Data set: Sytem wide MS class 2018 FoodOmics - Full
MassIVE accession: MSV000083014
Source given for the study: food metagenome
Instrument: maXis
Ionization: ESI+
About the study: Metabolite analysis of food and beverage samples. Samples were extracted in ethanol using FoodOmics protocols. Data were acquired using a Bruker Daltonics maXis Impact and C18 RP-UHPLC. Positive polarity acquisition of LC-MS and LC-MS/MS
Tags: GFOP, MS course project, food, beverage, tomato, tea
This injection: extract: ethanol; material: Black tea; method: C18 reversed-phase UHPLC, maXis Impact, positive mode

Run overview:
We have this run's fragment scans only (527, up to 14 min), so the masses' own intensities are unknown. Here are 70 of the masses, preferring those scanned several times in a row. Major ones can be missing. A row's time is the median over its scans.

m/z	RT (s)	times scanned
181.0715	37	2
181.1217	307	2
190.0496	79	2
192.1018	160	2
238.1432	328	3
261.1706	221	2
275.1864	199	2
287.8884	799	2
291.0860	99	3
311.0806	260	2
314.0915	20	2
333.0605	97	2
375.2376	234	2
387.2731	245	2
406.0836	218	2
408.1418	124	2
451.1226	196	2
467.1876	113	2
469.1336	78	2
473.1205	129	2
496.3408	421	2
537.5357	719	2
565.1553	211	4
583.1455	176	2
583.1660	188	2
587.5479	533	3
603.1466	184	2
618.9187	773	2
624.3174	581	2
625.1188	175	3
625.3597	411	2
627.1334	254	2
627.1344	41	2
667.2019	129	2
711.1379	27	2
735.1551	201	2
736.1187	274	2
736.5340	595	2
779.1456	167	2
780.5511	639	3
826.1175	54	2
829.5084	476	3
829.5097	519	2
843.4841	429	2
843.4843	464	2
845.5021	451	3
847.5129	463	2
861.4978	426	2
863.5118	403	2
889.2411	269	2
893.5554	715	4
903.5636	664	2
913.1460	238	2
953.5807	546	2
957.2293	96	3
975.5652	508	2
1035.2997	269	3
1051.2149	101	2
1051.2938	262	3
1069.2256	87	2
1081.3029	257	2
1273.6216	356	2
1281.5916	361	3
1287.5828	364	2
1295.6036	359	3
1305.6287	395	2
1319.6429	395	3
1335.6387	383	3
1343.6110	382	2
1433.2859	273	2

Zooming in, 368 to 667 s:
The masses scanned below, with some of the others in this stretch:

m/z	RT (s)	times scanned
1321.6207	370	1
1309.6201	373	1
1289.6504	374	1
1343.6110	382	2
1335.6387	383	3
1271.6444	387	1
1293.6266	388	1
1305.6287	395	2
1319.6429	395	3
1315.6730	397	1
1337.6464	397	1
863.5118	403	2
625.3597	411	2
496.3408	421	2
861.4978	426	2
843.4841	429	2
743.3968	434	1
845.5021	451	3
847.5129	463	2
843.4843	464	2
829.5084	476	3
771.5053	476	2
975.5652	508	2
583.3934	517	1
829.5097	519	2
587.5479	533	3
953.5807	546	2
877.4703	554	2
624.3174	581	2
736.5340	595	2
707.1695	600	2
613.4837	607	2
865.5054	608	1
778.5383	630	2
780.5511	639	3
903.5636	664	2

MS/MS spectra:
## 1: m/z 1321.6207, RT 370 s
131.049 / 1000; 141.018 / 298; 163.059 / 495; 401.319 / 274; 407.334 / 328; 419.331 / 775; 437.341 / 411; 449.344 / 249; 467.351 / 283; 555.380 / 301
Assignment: [M+H]+ of C66H96O27; a weak lead is Assamsaponin J, CC(=O)OC1C(OC(=O)C=Cc2ccccc2)C2(CO)C(OC(C)=O)CC3(C)C(=CCC4C5(C)CCC(OC6OC(C(=O)O)C(O)C(OC7OCC(O)C(O)C7OC7OC(C)C(O)C(O)C7O)C6OC6OC(CO)C(O)C(O)C6O)C(C)(C)C5CCC43C)C2CC1(C)C or something close to it. (p = 0.51). Class: Prenol lipids.
Chance of each structure for C66H96O27 [M+H]+:
- Assamsaponin J, CC(=O)OC1C(OC(=O)C=Cc2ccccc2)C2(CO)C(OC(C)=O)CC3(C)C(=CCC4C5(C)CCC(OC6OC(C(=O)O)C(O)C(OC7OCC(O)C(O)C7OC7OC(C)C(O)C(O)C7O)C6OC6OC(CO)C(O)C(O)C6O)C(C)(C)C5CCC43C)C2CC1(C)C: 0.35
- none of these: 0.65
Annotated peaks:
- 131.049: C9H7O+
- 141.018: C6H5O4+
- 163.059: C6H11O5+
- 401.319: C30H41+
- 407.334: C22H47O6+
- 419.331: C30H43O+
- 437.341: C30H45O2+
- 449.344: C24H49O7+
- 467.351: C31H47O3+

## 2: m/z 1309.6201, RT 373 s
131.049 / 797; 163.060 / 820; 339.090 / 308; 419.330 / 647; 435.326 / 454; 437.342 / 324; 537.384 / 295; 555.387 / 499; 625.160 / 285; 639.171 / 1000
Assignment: Tentative composition C63H98NaO27+. (p = 0.61).
Chance of each structure for C63H98O27 [M+Na]+:
- Floratheasaponin E, CC=C(C)C(=O)OC1C(OC(=O)C(C)=CC)C2(CO)C(CC1(C)C)C1=CCC3C4(C)CCC(OC5OC(C(=O)O)C(O)C(OC6OCC(O)C(O)C6OC6OC(C)C(O)C(O)C6O)C5OC5OC(CO)C(O)C(O)C5O)C(C)(C)C4CCC3(C)C1(C)C(O)C2O: 0.10
- CC=C(C)C(=O)OC1C(O)C(C)OC(OC2C(OC(=O)C(C)=CC)C3(CO)C(CC2(C)C)C2=CCC4C5(C)CCC(OC6OC(C(=O)O)C(O)C(OC7OC(CO)C(O)C7O)C6OC6OC(CO)C(O)C(O)C6O)C(C)(C)C5CCC4(C)C2(C)C(O)C3O)C1O: 0.06
- CC=C(C)C(=O)OC1C(C)OC(OC2C(O)C3(CO)C(CC2(C)C)C2=CCC4C5(C)CCC(OC6OC(C(=O)O)C(O)C(OC7OC(CO)C(O)C7O)C6OC6OC(CO)C(O)C(O)C6O)C(C)(C)C5CCC4(C)C2(C)C(O)C3O)C(O)C1OC(=O)C(C)=CC: 0.05
- CC=C(C)C(=O)OC1C(C)OC(OC2C(OC(=O)C(C)=CC)C3(CO)C(CC2(C)C)C2=CCC4C5(C)CCC(OC6OC(C(=O)O)C(O)C(OC7OC(CO)C(O)C7O)C6OC6OC(CO)C(O)C(O)C6O)C(C)(C)C5CCC4(C)C2(C)C(O)C3O)C(O)C1O: 0.05
- CC=C(C)C(=O)OC1C(O)C(C)OC(OC2C(OC(=O)C(C)=CC)C(C)(C)CC3C4=CCC5C6(C)CCC(OC7OC(C(=O)O)C(O)C(OC8OC(CO)C(O)C8O)C7OC7OC(CO)C(O)C(O)C7O)C(C)(C)C6CCC5(C)C4(C)C(O)C(O)C32CO)C1O: 0.05
- none of these: 0.69
Annotated peaks:
- 131.049: C9H7O+
- 163.060: C6H11O5+
- 435.326: C30H43O2+
- 437.342: C30H45O2+

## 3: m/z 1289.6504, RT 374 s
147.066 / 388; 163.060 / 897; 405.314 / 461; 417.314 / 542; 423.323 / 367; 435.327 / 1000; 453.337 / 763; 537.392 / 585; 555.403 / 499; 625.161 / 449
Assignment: Tentative composition C63H101O27+. (p = 0.89). Class: Prenol lipids.
Chance of each structure for C63H100O27 [M+H]+:
- CC=C(C)C(=O)OC1C(OC(=O)C(C)CC)C2(CO)C(CC1(C)C)C1=CCC3C4(C)CCC(OC5OC(C(=O)O)C(O)C(OC6OCC(O)C(O)C6OC6OC(C)C(O)C(O)C6O)C5OC5OC(CO)C(O)C(O)C5O)C(C)(C)C4CCC3(C)C1(C)C(O)C2O: 0.21
- CC=C(C)C(=O)OC1C(OC(=O)C(C)CC)C2(CO)C(O)CC3(C)C(=CCC4C5(C)CCC(OC6OC(C(=O)O)C(O)C(OC7OC(CO)C(O)C(O)C7OC7OCC(O)C(O)C7O)C6OC6OC(CO)C(O)C(O)C6O)C(C)(C)C5CCC43C)C2CC1(C)C: 0.15
- CC=CC(=O)OC1C(C)OC(OC(=O)C23CCC(C)(C)CC2C2=CCC4C5(C)CCC(OC6OC(CO)C(O)C(O)C6O)C(C)(CO)C5CCC4(C)C2(C)CC3O)C(OC2OC(C)C(OC3OCC(O)C(OC4OC(C)C(O)C(O)C4O)C3O)C(O)C2O)C1O: 0.04
- none of these: 0.60
Annotated peaks:
- 163.060: C6H11O5+
- 405.314: C29H41O+
- 417.314: C30H41O+
- 423.323: C29H43O2+
- 435.327: C30H43O2+
- 453.337: C30H45O3+

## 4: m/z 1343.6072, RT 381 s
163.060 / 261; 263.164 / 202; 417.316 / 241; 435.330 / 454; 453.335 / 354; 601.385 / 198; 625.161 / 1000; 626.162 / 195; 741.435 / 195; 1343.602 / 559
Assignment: Ion C66H96NaO27+, likely [M+Na]+ of C66H96O27; structure open. This ion alone may not settle the call. (p = 0.77).
Annotated peaks:
- 163.060: C6H11O5+
- 263.164: C16H23O3+
- 417.316: C30H41O+
- 435.330: C23H47O7+
- 1343.602: C66H96NaO27+ (precursor)

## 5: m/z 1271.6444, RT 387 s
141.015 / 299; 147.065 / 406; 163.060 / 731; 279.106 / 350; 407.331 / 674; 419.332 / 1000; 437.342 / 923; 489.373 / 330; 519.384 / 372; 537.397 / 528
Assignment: Tentative composition C63H99O26+. (p = 0.86).
Annotated peaks:
- 147.065: C6H11O4+
- 163.060: C6H11O5+
- 279.106: C11H19O8+
- 407.331: C29H43O+
- 419.332: C30H43O+
- 437.342: C30H45O2+
- 489.373: C34H49O2+
- 519.384: C35H51O3+

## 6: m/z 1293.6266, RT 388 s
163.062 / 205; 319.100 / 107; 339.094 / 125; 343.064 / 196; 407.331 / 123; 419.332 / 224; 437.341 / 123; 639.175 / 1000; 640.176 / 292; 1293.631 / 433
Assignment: Tentative composition C63H98NaO26+. This ion alone may not settle the call.

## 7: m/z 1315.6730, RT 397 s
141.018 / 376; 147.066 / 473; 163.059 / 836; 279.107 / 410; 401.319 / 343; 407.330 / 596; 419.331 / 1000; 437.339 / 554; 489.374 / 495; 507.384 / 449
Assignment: Tentative composition C65H103O27+. (p = 0.85).
Annotated peaks:
- 141.018: C6H5O4+
- 163.059: C6H11O5+
- 279.107: C11H19O8+
- 401.319: C30H41+
- 407.330: C29H43O+
- 419.331: C30H43O+
- 437.339: C30H45O2+
- 489.374: C34H49O2+
- 507.384: C34H51O3+

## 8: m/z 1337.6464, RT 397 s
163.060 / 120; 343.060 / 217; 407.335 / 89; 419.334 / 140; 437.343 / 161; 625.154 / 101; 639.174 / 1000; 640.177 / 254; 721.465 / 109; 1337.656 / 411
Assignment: Tentative composition C65H102NaO27+. This ion alone may not settle the call. Some main peaks are unassigned, so the spectrum may be mixed.

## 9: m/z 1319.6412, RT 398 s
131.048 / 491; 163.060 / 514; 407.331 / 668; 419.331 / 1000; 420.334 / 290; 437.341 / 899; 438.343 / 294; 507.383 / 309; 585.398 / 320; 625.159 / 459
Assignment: Tentative composition C67H99O26+. (p = 0.85). Class: Prenol lipids.
Annotated peaks:
- 131.048: C9H7O+
- 163.060: C6H11O5+
- 407.331: C29H43O+
- 419.331: C30H43O+
- 437.341: C30H45O2+
- 507.383: C34H51O3+

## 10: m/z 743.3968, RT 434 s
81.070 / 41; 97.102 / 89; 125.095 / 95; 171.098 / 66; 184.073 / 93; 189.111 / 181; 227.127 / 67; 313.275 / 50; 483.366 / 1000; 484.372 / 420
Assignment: Tentatively the lipid PI 25:1;O2 (C34H63O15P, [M+H]+). (p = 0.67).
Annotated peaks:
- 81.070: C6H9+
- 97.102: C7H13+
- 189.111: C9H17O4+
- 227.127: C12H19O4+
- 483.366: C28H51O6+

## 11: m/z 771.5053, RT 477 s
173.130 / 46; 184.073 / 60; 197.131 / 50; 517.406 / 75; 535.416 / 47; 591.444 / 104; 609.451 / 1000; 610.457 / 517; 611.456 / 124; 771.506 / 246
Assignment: Precursor loses C6H10O5 to 609.451, C6H12O6 to 591.444. No formula scored well. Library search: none.

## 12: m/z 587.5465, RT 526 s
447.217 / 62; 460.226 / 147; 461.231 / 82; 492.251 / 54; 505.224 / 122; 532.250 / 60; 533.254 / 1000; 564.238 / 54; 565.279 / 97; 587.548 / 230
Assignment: Ion formula C36H72N2NaO2+; adduct and structure open. This ion alone may not settle the call. Some main peaks are unassigned, so the spectrum may be mixed.

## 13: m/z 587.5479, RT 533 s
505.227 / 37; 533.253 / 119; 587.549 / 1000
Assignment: Ion formula C36H72N2NaO2+; adduct and structure open. This ion alone may not settle the call.

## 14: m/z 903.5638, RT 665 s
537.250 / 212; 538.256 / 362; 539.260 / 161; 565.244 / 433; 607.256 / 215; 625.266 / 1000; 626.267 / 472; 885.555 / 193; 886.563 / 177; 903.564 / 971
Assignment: Tentative composition C55H75N4O7+. The call may need more than this one scan. (p = 0.59).
Chance of each structure for C55H74N4O7 [M+H]+:
- C=Cc1c(C)c2cc3nc(c4c5nc(cc6[nH]c(cc1[nH]2)c(C)c6CC)C(C)=C5C(=O)OC4(O)C(=O)OC)C(CCC(=O)OCC=C(C)CCCC(C)CCCC(C)CCCC(C)C)C3C: 0.10
- none of these: 0.90
Annotated peaks:
- 537.250: C32H33N4O4+
- 565.244: C33H33N4O5+
- 607.256: C35H35N4O6+
- 625.266: C35H37N4O7+
- 885.555: C55H73N4O6+ (loss of H2O)
- 886.563: C55H74N4O6+•
- 903.564: C55H75N4O7+ (precursor)

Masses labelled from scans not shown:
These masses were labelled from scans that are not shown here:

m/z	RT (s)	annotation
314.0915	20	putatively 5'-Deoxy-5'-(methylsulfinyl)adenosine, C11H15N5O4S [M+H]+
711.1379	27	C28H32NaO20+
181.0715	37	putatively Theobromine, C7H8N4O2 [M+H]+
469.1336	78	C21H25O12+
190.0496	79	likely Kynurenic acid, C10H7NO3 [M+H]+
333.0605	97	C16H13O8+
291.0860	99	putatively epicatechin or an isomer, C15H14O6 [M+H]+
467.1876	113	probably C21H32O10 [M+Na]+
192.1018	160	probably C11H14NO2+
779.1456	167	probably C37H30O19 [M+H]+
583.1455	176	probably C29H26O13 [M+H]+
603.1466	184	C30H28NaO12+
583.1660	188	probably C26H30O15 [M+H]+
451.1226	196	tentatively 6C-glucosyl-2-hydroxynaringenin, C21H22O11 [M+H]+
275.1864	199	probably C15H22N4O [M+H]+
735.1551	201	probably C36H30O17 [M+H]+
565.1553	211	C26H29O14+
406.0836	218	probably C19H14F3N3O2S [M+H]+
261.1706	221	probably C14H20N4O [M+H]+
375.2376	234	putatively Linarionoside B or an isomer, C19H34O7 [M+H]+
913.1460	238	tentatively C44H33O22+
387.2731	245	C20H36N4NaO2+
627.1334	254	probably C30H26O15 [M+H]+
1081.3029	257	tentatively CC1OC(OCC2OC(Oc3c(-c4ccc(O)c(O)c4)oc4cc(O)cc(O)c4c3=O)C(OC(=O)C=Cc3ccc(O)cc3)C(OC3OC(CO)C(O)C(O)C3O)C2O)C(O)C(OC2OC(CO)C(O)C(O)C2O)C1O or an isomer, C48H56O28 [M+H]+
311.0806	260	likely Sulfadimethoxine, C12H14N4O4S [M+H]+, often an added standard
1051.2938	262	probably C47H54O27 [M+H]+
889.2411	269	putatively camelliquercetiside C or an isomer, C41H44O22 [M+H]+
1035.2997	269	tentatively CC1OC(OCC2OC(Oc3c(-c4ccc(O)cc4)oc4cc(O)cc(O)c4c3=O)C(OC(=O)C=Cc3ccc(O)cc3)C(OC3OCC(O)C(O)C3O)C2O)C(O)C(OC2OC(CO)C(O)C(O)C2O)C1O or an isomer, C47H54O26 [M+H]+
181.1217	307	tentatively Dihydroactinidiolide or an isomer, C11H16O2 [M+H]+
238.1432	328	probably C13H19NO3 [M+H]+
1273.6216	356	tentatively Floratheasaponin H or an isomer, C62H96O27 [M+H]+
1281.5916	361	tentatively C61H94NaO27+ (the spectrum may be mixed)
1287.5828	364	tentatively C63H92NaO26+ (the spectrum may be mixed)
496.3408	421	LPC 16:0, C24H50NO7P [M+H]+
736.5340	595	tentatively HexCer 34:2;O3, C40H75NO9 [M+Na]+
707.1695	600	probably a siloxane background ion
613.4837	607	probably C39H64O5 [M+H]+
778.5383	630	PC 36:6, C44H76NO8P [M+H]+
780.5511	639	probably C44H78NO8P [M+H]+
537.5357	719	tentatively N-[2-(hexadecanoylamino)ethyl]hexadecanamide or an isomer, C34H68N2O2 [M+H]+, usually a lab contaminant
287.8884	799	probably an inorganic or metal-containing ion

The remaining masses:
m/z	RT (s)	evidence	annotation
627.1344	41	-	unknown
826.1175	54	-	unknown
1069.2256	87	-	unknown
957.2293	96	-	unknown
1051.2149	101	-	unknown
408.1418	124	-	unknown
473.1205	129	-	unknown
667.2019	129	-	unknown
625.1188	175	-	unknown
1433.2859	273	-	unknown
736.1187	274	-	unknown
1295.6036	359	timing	probably [M+Na]+ of the molecule that gives 1273.6216 (tentatively Floratheasaponin H or an isomer)
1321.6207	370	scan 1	tentatively Assamsaponin J or an isomer, C66H96O27 [M+H]+
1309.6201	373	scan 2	tentatively C63H98NaO27+
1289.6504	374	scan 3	tentatively C63H101O27+
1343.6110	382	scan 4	probably C66H96O27 [M+Na]+
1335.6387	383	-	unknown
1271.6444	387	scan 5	tentatively C63H99O26+
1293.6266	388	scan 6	tentatively C63H98NaO26+
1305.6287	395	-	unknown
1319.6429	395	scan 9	tentatively C67H99O26+
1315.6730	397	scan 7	tentatively C65H103O27+
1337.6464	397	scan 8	tentatively C65H102NaO27+ (the spectrum may be mixed)
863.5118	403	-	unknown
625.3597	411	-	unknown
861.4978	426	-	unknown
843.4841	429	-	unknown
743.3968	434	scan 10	tentatively PI 25:1;O2, C34H63O15P [M+H]+
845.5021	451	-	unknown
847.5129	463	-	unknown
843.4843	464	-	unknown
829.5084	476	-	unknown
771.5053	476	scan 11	unknown
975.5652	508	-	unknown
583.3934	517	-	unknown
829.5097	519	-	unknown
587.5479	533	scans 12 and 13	probably C36H72N2NaO2+ (the spectrum may be mixed)
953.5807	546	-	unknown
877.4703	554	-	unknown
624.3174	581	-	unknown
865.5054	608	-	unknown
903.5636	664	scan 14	tentatively C55H75N4O7+
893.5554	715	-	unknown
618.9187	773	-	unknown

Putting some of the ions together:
- At 356 s, 2 masses probably come from one molecule, tentatively Floratheasaponin H or an isomer (C62H96O27): 1273.6216 [M+H]+ and 1295.6036 [M+Na]+.